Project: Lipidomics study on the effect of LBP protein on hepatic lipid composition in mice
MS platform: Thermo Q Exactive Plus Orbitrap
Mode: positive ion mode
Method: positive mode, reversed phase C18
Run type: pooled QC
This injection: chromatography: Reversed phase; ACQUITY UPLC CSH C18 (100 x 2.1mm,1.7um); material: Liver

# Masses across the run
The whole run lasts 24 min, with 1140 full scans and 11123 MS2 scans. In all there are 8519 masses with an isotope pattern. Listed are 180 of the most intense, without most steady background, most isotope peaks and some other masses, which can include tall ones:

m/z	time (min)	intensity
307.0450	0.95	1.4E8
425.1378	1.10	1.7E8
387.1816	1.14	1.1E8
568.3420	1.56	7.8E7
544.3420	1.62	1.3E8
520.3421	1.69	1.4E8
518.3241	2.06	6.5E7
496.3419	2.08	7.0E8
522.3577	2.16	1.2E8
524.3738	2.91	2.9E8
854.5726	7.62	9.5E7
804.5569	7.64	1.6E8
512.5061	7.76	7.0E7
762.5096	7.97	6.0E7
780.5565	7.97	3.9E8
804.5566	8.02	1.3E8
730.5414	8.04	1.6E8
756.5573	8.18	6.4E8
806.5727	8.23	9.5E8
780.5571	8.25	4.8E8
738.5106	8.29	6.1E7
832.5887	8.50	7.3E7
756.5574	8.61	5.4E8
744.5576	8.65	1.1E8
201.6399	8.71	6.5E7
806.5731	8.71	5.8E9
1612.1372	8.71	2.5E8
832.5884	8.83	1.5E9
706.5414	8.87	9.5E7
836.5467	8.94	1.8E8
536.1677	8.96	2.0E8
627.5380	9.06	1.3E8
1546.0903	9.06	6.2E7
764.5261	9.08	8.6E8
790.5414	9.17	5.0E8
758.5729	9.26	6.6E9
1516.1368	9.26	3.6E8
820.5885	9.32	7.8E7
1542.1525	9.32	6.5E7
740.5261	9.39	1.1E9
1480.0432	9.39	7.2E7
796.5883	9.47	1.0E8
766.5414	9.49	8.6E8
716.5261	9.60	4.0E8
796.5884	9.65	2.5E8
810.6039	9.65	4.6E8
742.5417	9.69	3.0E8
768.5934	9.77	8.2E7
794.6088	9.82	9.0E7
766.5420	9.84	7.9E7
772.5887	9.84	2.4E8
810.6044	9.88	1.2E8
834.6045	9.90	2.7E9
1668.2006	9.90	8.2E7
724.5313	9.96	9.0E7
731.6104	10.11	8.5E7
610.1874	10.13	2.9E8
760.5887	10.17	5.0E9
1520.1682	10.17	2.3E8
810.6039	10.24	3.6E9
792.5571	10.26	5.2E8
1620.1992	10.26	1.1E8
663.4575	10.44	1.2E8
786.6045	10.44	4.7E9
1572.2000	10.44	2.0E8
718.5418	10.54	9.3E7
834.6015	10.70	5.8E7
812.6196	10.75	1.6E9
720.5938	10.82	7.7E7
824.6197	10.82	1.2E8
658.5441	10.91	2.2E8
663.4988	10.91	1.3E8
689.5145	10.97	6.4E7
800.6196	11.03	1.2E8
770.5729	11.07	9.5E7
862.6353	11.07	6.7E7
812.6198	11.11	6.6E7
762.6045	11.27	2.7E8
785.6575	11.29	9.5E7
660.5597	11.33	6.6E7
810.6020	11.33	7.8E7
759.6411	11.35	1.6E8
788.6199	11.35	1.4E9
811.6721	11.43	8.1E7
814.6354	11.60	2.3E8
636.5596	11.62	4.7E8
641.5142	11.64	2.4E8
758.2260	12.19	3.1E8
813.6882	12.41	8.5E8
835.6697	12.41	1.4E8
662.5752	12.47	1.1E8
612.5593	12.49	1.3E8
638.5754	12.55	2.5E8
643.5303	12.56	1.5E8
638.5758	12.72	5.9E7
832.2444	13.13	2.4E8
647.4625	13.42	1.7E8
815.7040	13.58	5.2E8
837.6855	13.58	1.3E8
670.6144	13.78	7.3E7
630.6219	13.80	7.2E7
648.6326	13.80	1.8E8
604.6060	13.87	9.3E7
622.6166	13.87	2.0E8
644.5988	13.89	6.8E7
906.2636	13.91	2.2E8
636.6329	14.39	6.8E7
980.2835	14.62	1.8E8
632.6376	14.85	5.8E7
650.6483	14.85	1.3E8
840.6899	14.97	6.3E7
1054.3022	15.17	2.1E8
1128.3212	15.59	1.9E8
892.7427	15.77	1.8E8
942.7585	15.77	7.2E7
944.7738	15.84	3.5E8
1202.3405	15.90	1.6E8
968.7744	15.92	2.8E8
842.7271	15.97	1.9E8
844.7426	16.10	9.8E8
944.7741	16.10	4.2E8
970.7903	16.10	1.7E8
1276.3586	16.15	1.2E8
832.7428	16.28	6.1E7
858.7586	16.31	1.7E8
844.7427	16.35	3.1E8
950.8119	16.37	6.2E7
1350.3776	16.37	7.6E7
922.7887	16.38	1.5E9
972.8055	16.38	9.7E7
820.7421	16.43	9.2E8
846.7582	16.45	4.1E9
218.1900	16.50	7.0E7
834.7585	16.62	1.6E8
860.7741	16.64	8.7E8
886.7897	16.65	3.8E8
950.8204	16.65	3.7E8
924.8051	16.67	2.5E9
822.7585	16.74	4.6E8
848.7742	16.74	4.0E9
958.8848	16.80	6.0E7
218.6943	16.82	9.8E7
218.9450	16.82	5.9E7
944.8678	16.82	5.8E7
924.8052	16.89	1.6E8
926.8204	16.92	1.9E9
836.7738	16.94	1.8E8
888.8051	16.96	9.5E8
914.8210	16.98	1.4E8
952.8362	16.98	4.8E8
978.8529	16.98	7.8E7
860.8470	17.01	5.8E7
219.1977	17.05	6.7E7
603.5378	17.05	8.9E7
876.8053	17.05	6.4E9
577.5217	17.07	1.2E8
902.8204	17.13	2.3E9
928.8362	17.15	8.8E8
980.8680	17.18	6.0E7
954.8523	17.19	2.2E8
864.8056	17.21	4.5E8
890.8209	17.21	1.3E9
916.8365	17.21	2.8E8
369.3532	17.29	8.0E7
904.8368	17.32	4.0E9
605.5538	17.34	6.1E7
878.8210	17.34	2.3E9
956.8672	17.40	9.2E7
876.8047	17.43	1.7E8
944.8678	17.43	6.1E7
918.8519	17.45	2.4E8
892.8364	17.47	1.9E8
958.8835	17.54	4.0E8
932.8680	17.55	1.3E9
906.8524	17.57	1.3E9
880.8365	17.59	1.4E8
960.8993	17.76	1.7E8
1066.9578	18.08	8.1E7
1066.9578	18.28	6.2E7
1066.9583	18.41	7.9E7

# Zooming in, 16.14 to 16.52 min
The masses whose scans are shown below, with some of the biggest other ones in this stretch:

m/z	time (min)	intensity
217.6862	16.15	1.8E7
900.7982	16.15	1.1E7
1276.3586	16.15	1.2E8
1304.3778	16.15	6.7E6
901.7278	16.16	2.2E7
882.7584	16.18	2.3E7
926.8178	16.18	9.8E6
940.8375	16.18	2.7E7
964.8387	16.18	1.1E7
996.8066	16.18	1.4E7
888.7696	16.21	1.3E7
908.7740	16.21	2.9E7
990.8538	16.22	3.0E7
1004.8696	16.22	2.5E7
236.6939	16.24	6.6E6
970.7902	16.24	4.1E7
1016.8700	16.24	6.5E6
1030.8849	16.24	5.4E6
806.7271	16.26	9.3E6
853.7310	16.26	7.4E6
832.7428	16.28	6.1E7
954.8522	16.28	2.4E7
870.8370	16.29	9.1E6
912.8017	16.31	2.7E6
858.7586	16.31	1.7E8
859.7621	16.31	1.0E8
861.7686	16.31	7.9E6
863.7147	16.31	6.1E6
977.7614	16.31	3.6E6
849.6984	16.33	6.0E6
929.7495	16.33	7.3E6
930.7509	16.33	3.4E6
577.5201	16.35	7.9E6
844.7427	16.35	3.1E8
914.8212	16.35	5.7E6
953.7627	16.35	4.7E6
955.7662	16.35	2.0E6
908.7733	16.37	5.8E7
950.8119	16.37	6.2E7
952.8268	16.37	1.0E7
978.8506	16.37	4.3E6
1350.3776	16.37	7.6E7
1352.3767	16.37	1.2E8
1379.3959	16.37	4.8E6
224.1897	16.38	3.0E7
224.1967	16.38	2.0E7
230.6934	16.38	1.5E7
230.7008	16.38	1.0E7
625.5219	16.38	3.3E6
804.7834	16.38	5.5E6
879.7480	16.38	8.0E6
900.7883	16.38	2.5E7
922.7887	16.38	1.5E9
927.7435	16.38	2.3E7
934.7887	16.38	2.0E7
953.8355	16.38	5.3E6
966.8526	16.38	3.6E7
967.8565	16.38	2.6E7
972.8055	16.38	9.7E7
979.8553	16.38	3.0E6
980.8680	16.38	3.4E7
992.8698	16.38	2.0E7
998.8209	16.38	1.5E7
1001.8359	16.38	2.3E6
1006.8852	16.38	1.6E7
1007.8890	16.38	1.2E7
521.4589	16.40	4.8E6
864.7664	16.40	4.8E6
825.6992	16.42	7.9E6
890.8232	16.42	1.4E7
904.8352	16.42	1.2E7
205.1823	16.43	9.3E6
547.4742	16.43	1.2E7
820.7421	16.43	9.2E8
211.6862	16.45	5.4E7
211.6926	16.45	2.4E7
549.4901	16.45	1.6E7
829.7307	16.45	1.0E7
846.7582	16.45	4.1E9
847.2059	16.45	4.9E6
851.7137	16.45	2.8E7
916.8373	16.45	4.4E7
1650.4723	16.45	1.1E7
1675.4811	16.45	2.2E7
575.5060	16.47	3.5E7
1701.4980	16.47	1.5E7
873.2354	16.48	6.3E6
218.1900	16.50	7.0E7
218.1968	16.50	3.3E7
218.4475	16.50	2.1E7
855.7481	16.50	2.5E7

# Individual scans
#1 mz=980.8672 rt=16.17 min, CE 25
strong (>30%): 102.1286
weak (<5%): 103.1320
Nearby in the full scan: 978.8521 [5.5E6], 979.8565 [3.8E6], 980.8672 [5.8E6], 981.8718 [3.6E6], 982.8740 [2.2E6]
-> Tentative composition C63H114NO6+. A better scan would help confirm this. (p = 0.77)

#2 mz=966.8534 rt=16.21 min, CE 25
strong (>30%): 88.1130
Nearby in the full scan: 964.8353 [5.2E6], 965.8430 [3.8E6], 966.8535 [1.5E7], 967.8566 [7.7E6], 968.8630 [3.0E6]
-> Tentative composition C62H112NO6+. (p = 0.81)

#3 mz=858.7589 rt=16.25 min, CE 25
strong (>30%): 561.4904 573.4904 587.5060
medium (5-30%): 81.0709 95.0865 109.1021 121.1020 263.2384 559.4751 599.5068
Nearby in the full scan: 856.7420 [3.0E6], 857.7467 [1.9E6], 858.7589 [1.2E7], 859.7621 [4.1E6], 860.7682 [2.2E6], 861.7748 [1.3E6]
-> Lipid: TG 51:4 (C54H96O6, [M+NH4]+).
Peak formulas, by exact mass: 599.5068 = C39H67O4+; 587.5060 = C38H67O4+; 573.4904 = C37H65O4+; 561.4904 = C36H65O4+; 559.4751 = C36H63O4+; 263.2384 = C18H31O+; 121.1020 = C9H13+; 109.1021 = C8H13+; 95.0865 = C7H11+; 81.0709 = C6H9+

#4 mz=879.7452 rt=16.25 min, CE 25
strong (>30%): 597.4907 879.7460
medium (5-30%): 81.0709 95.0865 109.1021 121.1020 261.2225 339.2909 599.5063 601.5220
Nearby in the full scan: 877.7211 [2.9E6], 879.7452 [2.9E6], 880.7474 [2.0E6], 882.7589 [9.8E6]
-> Likely formula C57H98O6 ([M+H]+, ion C57H99O6+). (p = 0.96). Likely class: Glycerolipids.
Peak formulas, by exact mass: 879.7460 = C57H99O6+ precursor; 601.5220 = C39H69O4+; 599.5063 = C39H67O4+; 597.4907 = C39H65O4+; 339.2909 = C21H39O3+; 261.2225 = C18H29O+; 121.1020 = C9H13+; 109.1021 = C8H13+; 95.0865 = C7H11+; 81.0709 = C6H9+

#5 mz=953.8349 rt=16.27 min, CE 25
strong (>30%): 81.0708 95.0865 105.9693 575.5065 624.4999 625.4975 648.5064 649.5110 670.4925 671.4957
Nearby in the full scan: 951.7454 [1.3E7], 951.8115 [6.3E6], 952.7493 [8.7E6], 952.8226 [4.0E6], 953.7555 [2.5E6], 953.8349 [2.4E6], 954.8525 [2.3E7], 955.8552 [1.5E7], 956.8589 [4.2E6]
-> The ion is C60H109N2O6+. This ion alone may not settle the call. (p = 0.91) The spectrum may be mixed.
Peak formulas, by exact mass: 625.4975 = C39H65N2O4+; 95.0865 = C7H11+; 81.0708 = C6H9+

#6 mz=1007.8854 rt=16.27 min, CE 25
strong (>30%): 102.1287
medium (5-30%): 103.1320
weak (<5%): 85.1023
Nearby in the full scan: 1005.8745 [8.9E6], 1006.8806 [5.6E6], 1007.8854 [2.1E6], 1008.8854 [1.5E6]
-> Tentative composition C65H116NO6+. The selected precursor is its M+1 isotope peak. (p = 0.78)

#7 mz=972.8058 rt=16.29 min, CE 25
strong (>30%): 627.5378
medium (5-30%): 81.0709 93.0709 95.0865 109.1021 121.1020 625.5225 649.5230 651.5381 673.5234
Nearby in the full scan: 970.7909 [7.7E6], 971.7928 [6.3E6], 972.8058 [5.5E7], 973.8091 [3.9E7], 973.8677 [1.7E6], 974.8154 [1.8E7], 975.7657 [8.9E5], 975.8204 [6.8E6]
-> triacylglycerol; TG 60:10; C63H102O6; [M+NH4]+.
Peak formulas, by exact mass: 673.5234 = C45H69O4+; 651.5381 = C43H71O4+; 649.5230 = C43H69O4+; 627.5378 = C41H71O4+; 625.5225 = C41H69O4+; 121.1020 = C9H13+; 109.1021 = C8H13+; 95.0865 = C7H11+; 93.0709 = C7H9+; 81.0709 = C6H9+

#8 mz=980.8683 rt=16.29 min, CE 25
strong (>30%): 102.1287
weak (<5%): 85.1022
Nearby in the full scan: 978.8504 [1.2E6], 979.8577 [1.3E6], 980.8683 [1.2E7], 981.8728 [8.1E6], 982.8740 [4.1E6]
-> Tentative composition C63H114NO6+. (p = 0.74)

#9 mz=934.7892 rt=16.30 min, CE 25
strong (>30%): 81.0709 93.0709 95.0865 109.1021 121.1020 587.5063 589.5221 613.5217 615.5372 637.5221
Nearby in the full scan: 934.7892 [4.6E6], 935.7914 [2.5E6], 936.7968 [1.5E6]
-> Level 3: TG 57:8 | C60H100O6 | [M+NH4]+.
Peak formulas, by exact mass: 637.5221 = C42H69O4+; 613.5217 = C40H69O4+; 589.5221 = C38H69O4+; 587.5063 = C38H67O4+; 121.1020 = C9H13+; 109.1021 = C8H13+; 95.0865 = C7H11+; 93.0709 = C7H9+; 81.0709 = C6H9+

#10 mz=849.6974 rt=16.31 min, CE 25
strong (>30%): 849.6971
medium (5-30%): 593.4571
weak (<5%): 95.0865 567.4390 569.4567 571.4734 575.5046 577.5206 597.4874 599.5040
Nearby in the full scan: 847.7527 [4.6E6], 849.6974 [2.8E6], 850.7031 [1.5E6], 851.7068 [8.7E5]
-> Tentative composition C53H94NaO6+.
Peak formulas, by exact mass: 849.6971 = C53H94NaO6+ precursor; 599.5040 = C37H68NaO4+; 593.4571 = C37H62NaO4+; 577.5206 = C35H70NaO4+; 575.5046 = C35H68NaO4+; 571.4734 = C35H64NaO4+; 569.4567 = C35H62NaO4+; 95.0865 = C7H11+

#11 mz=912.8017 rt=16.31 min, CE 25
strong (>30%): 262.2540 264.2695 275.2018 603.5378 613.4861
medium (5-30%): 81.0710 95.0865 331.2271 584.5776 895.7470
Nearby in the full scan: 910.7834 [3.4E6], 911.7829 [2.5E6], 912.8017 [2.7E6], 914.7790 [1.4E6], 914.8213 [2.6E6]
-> Tentative composition C58H106NO6+. A better scan would help confirm this. (p = 0.75).
Peak formulas, by exact mass: 613.4861 = C39H65O5+; 603.5378 = C39H71O4+; 275.2018 = C18H27O2+; 95.0865 = C7H11+; 81.0710 = C6H9+

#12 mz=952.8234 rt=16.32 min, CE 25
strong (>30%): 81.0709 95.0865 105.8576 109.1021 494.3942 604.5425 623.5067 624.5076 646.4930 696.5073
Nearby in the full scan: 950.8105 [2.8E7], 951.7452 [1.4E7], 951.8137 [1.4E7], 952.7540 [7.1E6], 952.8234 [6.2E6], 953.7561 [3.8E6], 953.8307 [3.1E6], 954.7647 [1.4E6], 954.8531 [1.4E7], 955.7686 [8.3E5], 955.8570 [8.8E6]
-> Tentative composition C61H108NO6+. The selected precursor is its M+2 isotope peak. (p = 0.75) The spectrum may be mixed.

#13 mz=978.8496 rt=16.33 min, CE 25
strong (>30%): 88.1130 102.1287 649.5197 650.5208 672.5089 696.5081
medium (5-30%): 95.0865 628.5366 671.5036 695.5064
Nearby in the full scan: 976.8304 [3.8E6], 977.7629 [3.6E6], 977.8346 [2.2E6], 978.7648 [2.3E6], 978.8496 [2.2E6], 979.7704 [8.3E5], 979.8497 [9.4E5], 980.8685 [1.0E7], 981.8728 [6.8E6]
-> The ion is C63H112NO6+. (p = 0.97) Likely class: Glycerolipids. A better scan would help confirm this. The spectrum may be mixed.
Peak formulas, by exact mass: 650.5208 = C42H68NO4+; 628.5366 = C40H70NO4+; 95.0865 = C7H11+

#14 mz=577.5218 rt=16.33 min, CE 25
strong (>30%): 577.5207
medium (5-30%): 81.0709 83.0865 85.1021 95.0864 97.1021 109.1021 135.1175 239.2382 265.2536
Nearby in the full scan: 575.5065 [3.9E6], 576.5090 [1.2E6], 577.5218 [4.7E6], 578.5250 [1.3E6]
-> The ion is C37H69O4+. (p = 1.00). Likely class: Glycerolipids.
Peak formulas, by exact mass: 577.5207 = C37H69O4+ precursor; 239.2382 = C16H31O+; 135.1175 = C10H15+; 109.1021 = C8H13+; 97.1021 = C7H13+; 95.0864 = C7H11+; 85.1021 = C6H13+; 83.0865 = C6H11+; 81.0709 = C6H9+

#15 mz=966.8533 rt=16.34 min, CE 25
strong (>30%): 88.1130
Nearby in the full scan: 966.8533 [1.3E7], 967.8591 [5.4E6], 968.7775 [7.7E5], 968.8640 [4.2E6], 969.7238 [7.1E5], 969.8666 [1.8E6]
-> Tentative composition C62H112NO6+. (p = 0.82)

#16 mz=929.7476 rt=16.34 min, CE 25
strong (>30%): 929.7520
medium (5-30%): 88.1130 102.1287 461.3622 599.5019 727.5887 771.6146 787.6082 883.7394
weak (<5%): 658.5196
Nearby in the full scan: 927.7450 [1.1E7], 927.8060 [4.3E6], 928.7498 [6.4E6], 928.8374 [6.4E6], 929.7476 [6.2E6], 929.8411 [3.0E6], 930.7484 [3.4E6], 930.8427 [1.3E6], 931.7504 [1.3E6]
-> Tentative composition C59H100NaO6+. The selected precursor is its M+2 isotope peak.

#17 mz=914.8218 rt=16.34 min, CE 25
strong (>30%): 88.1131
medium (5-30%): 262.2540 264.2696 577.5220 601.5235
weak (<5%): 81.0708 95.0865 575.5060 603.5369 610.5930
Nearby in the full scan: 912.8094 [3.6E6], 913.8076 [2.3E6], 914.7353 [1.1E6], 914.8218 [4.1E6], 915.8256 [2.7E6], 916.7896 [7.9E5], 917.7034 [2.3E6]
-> The ion is C58H108NO6+. (p = 0.91).
Peak formulas, by exact mass: 601.5235 = C39H69O4+; 577.5220 = C37H69O4+

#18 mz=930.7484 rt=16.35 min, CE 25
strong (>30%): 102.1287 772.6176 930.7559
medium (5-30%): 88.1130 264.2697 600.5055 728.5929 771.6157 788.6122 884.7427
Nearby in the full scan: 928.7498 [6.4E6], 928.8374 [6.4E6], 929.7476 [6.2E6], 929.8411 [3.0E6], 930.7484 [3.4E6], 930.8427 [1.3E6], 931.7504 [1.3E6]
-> Fragments with one fitting formula: 102.1287 C6H16N+, 88.1130 C5H14N+. No formula scored well. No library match.

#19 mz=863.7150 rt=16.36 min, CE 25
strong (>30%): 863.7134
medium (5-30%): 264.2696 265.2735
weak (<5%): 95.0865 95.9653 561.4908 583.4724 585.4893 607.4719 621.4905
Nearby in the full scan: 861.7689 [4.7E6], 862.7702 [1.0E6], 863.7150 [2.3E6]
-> Elutes with scan 3, and together they fit one molecule, C54H96O6, as [M+NH4]+ there and [M+Na]+ here. The ion is then C54H96NaO6+.

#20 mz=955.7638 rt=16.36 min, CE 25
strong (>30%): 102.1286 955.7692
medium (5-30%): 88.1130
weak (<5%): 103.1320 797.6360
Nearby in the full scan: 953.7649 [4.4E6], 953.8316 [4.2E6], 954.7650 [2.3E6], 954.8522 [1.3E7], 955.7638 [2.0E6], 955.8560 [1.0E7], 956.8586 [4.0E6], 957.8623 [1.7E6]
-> Tentative composition C61H102NaO6+. The selected precursor is its M+2 isotope peak. The spectrum may be mixed.

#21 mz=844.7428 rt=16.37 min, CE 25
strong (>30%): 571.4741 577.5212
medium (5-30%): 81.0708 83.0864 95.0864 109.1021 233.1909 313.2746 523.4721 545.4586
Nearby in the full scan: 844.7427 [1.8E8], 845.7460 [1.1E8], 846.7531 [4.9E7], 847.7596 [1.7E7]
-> Lipid: TG 50:4 (C53H94O6, [M+NH4]+). Only the total of carbons and double bonds is known.
Peak formulas, by exact mass: 109.1021 = C8H13+; 95.0864 = C7H11+; 83.0864 = C6H11+; 81.0708 = C6H9+

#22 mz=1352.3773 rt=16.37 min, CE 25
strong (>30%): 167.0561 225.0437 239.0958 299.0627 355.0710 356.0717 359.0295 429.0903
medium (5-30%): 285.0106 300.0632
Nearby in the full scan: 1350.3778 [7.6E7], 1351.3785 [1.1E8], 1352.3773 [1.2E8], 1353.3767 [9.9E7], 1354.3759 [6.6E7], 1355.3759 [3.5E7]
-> Likely siloxane background ion. (p = 0.95)

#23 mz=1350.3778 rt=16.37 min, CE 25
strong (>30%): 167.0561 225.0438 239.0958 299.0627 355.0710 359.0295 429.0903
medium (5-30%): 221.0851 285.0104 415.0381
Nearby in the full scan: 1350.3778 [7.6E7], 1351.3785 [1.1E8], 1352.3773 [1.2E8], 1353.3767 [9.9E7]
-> Likely siloxane background ion. (p = 0.95)

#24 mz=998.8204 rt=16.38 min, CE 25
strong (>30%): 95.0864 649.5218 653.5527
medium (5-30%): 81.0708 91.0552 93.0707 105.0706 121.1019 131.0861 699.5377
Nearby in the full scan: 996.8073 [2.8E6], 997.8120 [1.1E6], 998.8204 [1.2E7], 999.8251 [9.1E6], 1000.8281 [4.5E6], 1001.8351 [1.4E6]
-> [M+NH4]+ of TG 62:11, C65H104O6 (rule-based lipid annotation).
Peak formulas, by exact mass: 699.5377 = C47H71O4+; 131.0861 = C10H11+; 121.1019 = C9H13+; 105.0706 = C8H9+; 95.0864 = C7H11+; 93.0707 = C7H9+; 91.0552 = C7H7+; 81.0708 = C6H9+

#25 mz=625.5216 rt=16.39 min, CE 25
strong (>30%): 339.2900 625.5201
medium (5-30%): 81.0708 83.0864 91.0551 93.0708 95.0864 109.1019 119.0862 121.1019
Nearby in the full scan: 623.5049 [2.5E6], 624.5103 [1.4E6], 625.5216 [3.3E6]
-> Fragments with one fitting formula: 121.1019 C9H13+, 119.0862 C9H11+, 109.1019 C8H13+, 95.0864 C7H11+, 93.0708 C7H9+, 91.0551 C7H7+, 83.0864 C6H11+, 81.0708 C6H9+. Often a marker: 91.0551 (benzyl or tropylium); isomers are possible. No formula scored well. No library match.

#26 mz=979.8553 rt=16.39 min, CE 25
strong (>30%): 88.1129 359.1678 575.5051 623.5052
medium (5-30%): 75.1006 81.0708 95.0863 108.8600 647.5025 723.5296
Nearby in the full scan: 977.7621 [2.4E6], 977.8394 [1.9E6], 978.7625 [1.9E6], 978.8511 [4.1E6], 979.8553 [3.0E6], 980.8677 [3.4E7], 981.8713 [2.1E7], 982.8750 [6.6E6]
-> The ion is C63H112NO6+. The selected precursor is its M+1 isotope peak.

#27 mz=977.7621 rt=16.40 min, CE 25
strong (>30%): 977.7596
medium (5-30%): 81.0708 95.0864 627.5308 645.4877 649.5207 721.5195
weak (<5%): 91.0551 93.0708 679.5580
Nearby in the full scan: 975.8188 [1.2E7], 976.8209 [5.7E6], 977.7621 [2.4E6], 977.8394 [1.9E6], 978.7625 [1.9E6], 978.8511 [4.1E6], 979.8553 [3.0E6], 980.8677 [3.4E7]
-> The ion is C63H102NaO6+. (p = 0.98). Likely class: Glycerolipids. This ion alone may not settle the call.
Peak formulas, by exact mass: 977.7596 = C63H102NaO6+ precursor; 649.5207 = C41H70NaO4+; 95.0864 = C7H11+; 93.0708 = C7H9+; 91.0551 = C7H7+; 81.0708 = C6H9+

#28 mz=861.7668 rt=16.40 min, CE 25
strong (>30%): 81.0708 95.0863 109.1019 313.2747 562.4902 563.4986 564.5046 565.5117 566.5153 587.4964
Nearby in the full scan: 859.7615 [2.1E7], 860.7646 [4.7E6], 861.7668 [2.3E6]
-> The ion is C53H101N2O6+. This ion alone may not settle the call. (p = 0.93).
Peak formulas, by exact mass: 587.4964 = C37H65NO4+•; 564.5046 = C35H66NO4+; 562.4902 = C35H64NO4+; 109.1019 = C8H13+; 95.0863 = C7H11+; 81.0708 = C6H9+

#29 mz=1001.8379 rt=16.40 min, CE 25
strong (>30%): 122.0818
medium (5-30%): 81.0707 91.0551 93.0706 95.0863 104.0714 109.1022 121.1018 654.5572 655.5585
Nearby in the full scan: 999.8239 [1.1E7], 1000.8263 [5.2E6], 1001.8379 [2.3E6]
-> The ion is C65H110NO6+. (p = 0.94) Likely class: Glycerolipids. The selected precursor is its M+1 isotope peak.

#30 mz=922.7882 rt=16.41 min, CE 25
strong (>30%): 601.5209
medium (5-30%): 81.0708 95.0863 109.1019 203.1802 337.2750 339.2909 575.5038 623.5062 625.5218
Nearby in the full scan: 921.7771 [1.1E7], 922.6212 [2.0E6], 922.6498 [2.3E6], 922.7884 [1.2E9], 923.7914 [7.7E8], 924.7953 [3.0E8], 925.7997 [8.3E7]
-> Level 3: TG 56:7 | C59H100O6 | [M+NH4]+.
Peak formulas, by exact mass: 625.5218 = C41H69O4+; 623.5062 = C41H67O4+; 339.2909 = C21H39O3+; 203.1802 = C15H23+; 109.1019 = C8H13+; 95.0863 = C7H11+; 81.0708 = C6H9+

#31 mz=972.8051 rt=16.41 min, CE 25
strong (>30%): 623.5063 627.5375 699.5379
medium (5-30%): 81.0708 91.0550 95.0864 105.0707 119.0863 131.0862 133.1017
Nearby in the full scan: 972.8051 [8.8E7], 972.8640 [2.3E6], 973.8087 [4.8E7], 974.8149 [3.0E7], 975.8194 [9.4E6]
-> [M+NH4]+ of TG 60:10, C63H102O6 (rule-based lipid annotation).
Peak formulas, by exact mass: 699.5379 = C47H71O4+; 627.5375 = C41H71O4+; 623.5063 = C41H67O4+; 133.1017 = C10H13+; 131.0862 = C10H11+; 119.0863 = C9H11+; 105.0707 = C8H9+; 95.0864 = C7H11+; 91.0550 = C7H7+; 81.0708 = C6H9+

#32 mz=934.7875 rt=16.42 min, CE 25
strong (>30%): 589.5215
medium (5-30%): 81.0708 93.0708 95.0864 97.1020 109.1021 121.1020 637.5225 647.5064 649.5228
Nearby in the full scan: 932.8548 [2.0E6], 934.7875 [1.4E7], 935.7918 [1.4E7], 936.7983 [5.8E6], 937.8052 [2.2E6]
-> [M+NH4]+ of TG 57:8, C60H100O6 (rule-based lipid annotation). Sum composition; the individual chains are not resolved.
Peak formulas, by exact mass: 649.5228 = C43H69O4+; 647.5064 = C43H67O4+; 637.5225 = C42H69O4+; 121.1020 = C9H13+; 109.1021 = C8H13+; 97.1020 = C7H13+; 95.0864 = C7H11+; 93.0708 = C7H9+; 81.0708 = C6H9+

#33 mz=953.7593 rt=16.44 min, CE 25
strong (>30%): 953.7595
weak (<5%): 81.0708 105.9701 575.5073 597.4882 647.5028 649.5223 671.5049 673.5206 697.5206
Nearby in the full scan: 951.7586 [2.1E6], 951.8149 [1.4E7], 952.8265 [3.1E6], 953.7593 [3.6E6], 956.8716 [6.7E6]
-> Likely formula C61H102O6 ([M+Na]+, ion C61H102NaO6+). (p = 0.90). Likely class: Glycerolipids. A better scan would help confirm this.
Peak formulas, by exact mass: 953.7595 = C61H102NaO6+ precursor; 697.5206 = C45H70NaO4+; 673.5206 = C43H70NaO4+; 671.5049 = C43H68NaO4+; 597.4882 = C37H66NaO4+; 81.0708 = C6H9+

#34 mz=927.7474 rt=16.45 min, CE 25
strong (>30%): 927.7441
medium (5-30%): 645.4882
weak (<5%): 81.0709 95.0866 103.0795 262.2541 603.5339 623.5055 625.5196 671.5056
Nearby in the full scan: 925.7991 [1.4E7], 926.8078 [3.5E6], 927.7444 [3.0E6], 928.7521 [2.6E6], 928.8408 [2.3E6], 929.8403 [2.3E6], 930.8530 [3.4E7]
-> Comes out with scan 30, and together they fit one molecule, C59H100O6, as [M+NH4]+ there and [M+Na]+ here. That would make the ion C59H100NaO6+.
Peak formulas, by exact mass: 927.7441 = C59H100NaO6+ precursor; 671.5056 = C43H68NaO4+; 645.4882 = C41H66NaO4+; 625.5196 = C39H70NaO4+; 623.5055 = C39H68NaO4+; 95.0866 = C7H11+; 81.0709 = C6H9+

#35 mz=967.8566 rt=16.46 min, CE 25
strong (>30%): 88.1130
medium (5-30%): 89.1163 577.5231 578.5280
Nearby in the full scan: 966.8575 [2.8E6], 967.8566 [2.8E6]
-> Tentative composition C62H112NO6+. The selected precursor is its M+1 isotope peak. (p = 0.75)

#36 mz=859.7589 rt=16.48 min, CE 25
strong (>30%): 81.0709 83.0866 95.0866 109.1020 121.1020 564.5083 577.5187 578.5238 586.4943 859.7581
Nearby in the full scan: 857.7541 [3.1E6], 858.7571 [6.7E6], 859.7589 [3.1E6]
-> Tentative composition C54H100NO6+. The selected precursor is its M+1 isotope peak.

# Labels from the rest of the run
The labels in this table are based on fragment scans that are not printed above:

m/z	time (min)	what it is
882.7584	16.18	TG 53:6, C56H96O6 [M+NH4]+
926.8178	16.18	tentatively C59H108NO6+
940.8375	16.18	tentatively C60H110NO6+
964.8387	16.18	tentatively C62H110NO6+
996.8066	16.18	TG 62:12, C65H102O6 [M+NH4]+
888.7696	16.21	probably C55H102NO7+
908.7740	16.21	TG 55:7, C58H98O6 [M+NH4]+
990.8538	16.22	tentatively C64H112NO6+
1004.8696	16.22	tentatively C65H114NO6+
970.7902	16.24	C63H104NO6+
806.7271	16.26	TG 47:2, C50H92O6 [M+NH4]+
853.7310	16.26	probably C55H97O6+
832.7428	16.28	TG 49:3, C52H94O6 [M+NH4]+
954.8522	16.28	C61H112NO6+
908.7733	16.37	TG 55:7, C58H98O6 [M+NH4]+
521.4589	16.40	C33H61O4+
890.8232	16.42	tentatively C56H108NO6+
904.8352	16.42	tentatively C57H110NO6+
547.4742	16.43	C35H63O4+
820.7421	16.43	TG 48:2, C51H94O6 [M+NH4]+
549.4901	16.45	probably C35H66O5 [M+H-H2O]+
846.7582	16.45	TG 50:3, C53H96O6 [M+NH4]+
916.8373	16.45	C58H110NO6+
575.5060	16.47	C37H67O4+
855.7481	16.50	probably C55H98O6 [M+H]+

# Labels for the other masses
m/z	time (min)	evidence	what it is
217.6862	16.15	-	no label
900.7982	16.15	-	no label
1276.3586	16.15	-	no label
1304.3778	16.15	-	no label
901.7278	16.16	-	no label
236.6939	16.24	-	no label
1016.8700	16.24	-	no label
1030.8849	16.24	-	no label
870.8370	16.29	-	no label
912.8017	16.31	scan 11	tentatively C58H106NO6+
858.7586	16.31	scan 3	TG 51:4, C54H96O6 [M+NH4]+
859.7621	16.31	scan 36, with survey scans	probably an isotope peak of 858.7586
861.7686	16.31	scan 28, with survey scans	probably an isotope peak of 858.7586, and not the ion that its scan alone suggests
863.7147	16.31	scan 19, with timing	probably [M+Na]+ of the molecule that gives 858.7586 (TG 51:4)
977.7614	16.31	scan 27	probably C63H102NaO6+
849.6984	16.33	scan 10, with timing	probably [M+Na]+ of the molecule that gives 844.7427 (TG 50:4)
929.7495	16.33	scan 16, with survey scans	probably an isotope peak of 927.7435
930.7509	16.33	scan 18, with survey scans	probably an isotope peak of 927.7435
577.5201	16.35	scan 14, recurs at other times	C37H69O4+ (perhaps background, or a peak's tail)
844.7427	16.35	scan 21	TG 50:4, C53H94O6 [M+NH4]+
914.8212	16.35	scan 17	C58H108NO6+
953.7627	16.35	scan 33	probably C61H102O6 [M+Na]+
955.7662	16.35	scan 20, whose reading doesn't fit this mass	no label
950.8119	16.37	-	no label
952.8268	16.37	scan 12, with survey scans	probably an isotope peak of 950.8119
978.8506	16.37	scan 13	probably C63H112NO6+ (the spectrum may be mixed)
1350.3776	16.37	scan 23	probably a siloxane background ion
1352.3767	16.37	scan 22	probably a siloxane background ion
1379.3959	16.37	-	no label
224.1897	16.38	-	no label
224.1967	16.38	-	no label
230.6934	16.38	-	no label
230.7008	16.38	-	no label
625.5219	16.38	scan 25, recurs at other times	no label (perhaps background, or a peak's tail)
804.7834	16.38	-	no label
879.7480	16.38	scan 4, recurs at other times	probably C57H98O6 [M+H]+ (perhaps background, or a peak's tail)
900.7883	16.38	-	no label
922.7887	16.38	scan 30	TG 56:7, C59H100O6 [M+NH4]+
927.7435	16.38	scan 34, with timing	probably [M+Na]+ of the molecule that gives 922.7887 (TG 56:7)
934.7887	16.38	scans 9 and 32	TG 57:8, C60H100O6 [M+NH4]+
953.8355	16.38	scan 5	probably C60H109N2O6+ (the spectrum may be mixed)
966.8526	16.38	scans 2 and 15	tentatively C62H112NO6+
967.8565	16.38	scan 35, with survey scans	probably an isotope peak of 966.8526
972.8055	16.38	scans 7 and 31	TG 60:10, C63H102O6 [M+NH4]+
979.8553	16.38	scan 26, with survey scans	probably an isotope peak of 978.8506
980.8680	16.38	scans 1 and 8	tentatively C63H114NO6+
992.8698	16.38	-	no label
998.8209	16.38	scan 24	TG 62:11, C65H104O6 [M+NH4]+
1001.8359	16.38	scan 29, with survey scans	probably an isotope peak of 998.8209
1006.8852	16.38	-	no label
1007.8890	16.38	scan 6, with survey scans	probably an isotope peak of 1006.8852
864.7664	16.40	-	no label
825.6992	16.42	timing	probably [M+Na]+ of the molecule that gives 820.7421 (TG 48:2)
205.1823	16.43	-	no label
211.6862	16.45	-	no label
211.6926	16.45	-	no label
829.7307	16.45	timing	probably [M+H]+ of the molecule that gives 846.7582 (TG 50:3)
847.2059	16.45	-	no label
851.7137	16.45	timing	probably [M+Na]+ of the molecule that gives 846.7582 (TG 50:3)
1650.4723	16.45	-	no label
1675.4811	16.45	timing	probably [2M+NH4]+ of the molecule that gives 846.7582 (TG 50:3)
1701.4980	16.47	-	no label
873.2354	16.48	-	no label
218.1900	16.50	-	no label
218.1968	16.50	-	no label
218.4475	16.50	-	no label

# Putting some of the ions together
- At 16.31 min, 2 masses probably come from one molecule, TG 51:4 (C54H96O6): 858.7586 [M+NH4]+ and 863.7147 [M+Na]+.
- At 16.35 min, 2 masses probably come from one molecule, TG 50:4 (C53H94O6): 844.7427 [M+NH4]+ and 849.6984 [M+Na]+.
- At 16.38 min, 2 masses probably come from one molecule, TG 56:7 (C59H100O6): 922.7887 [M+NH4]+ and 927.7435 [M+Na]+.
- At 16.43 min, 2 masses probably come from one molecule, TG 48:2 (C51H94O6): 820.7421 [M+NH4]+ and 825.6992 [M+Na]+.
- At 16.45 min, 4 masses probably come from one molecule, TG 50:3 (C53H96O6): 846.7582 [M+NH4]+, 829.7307 [M+H]+, 851.7137 [M+Na]+ and 1675.4811 [2M+NH4]+.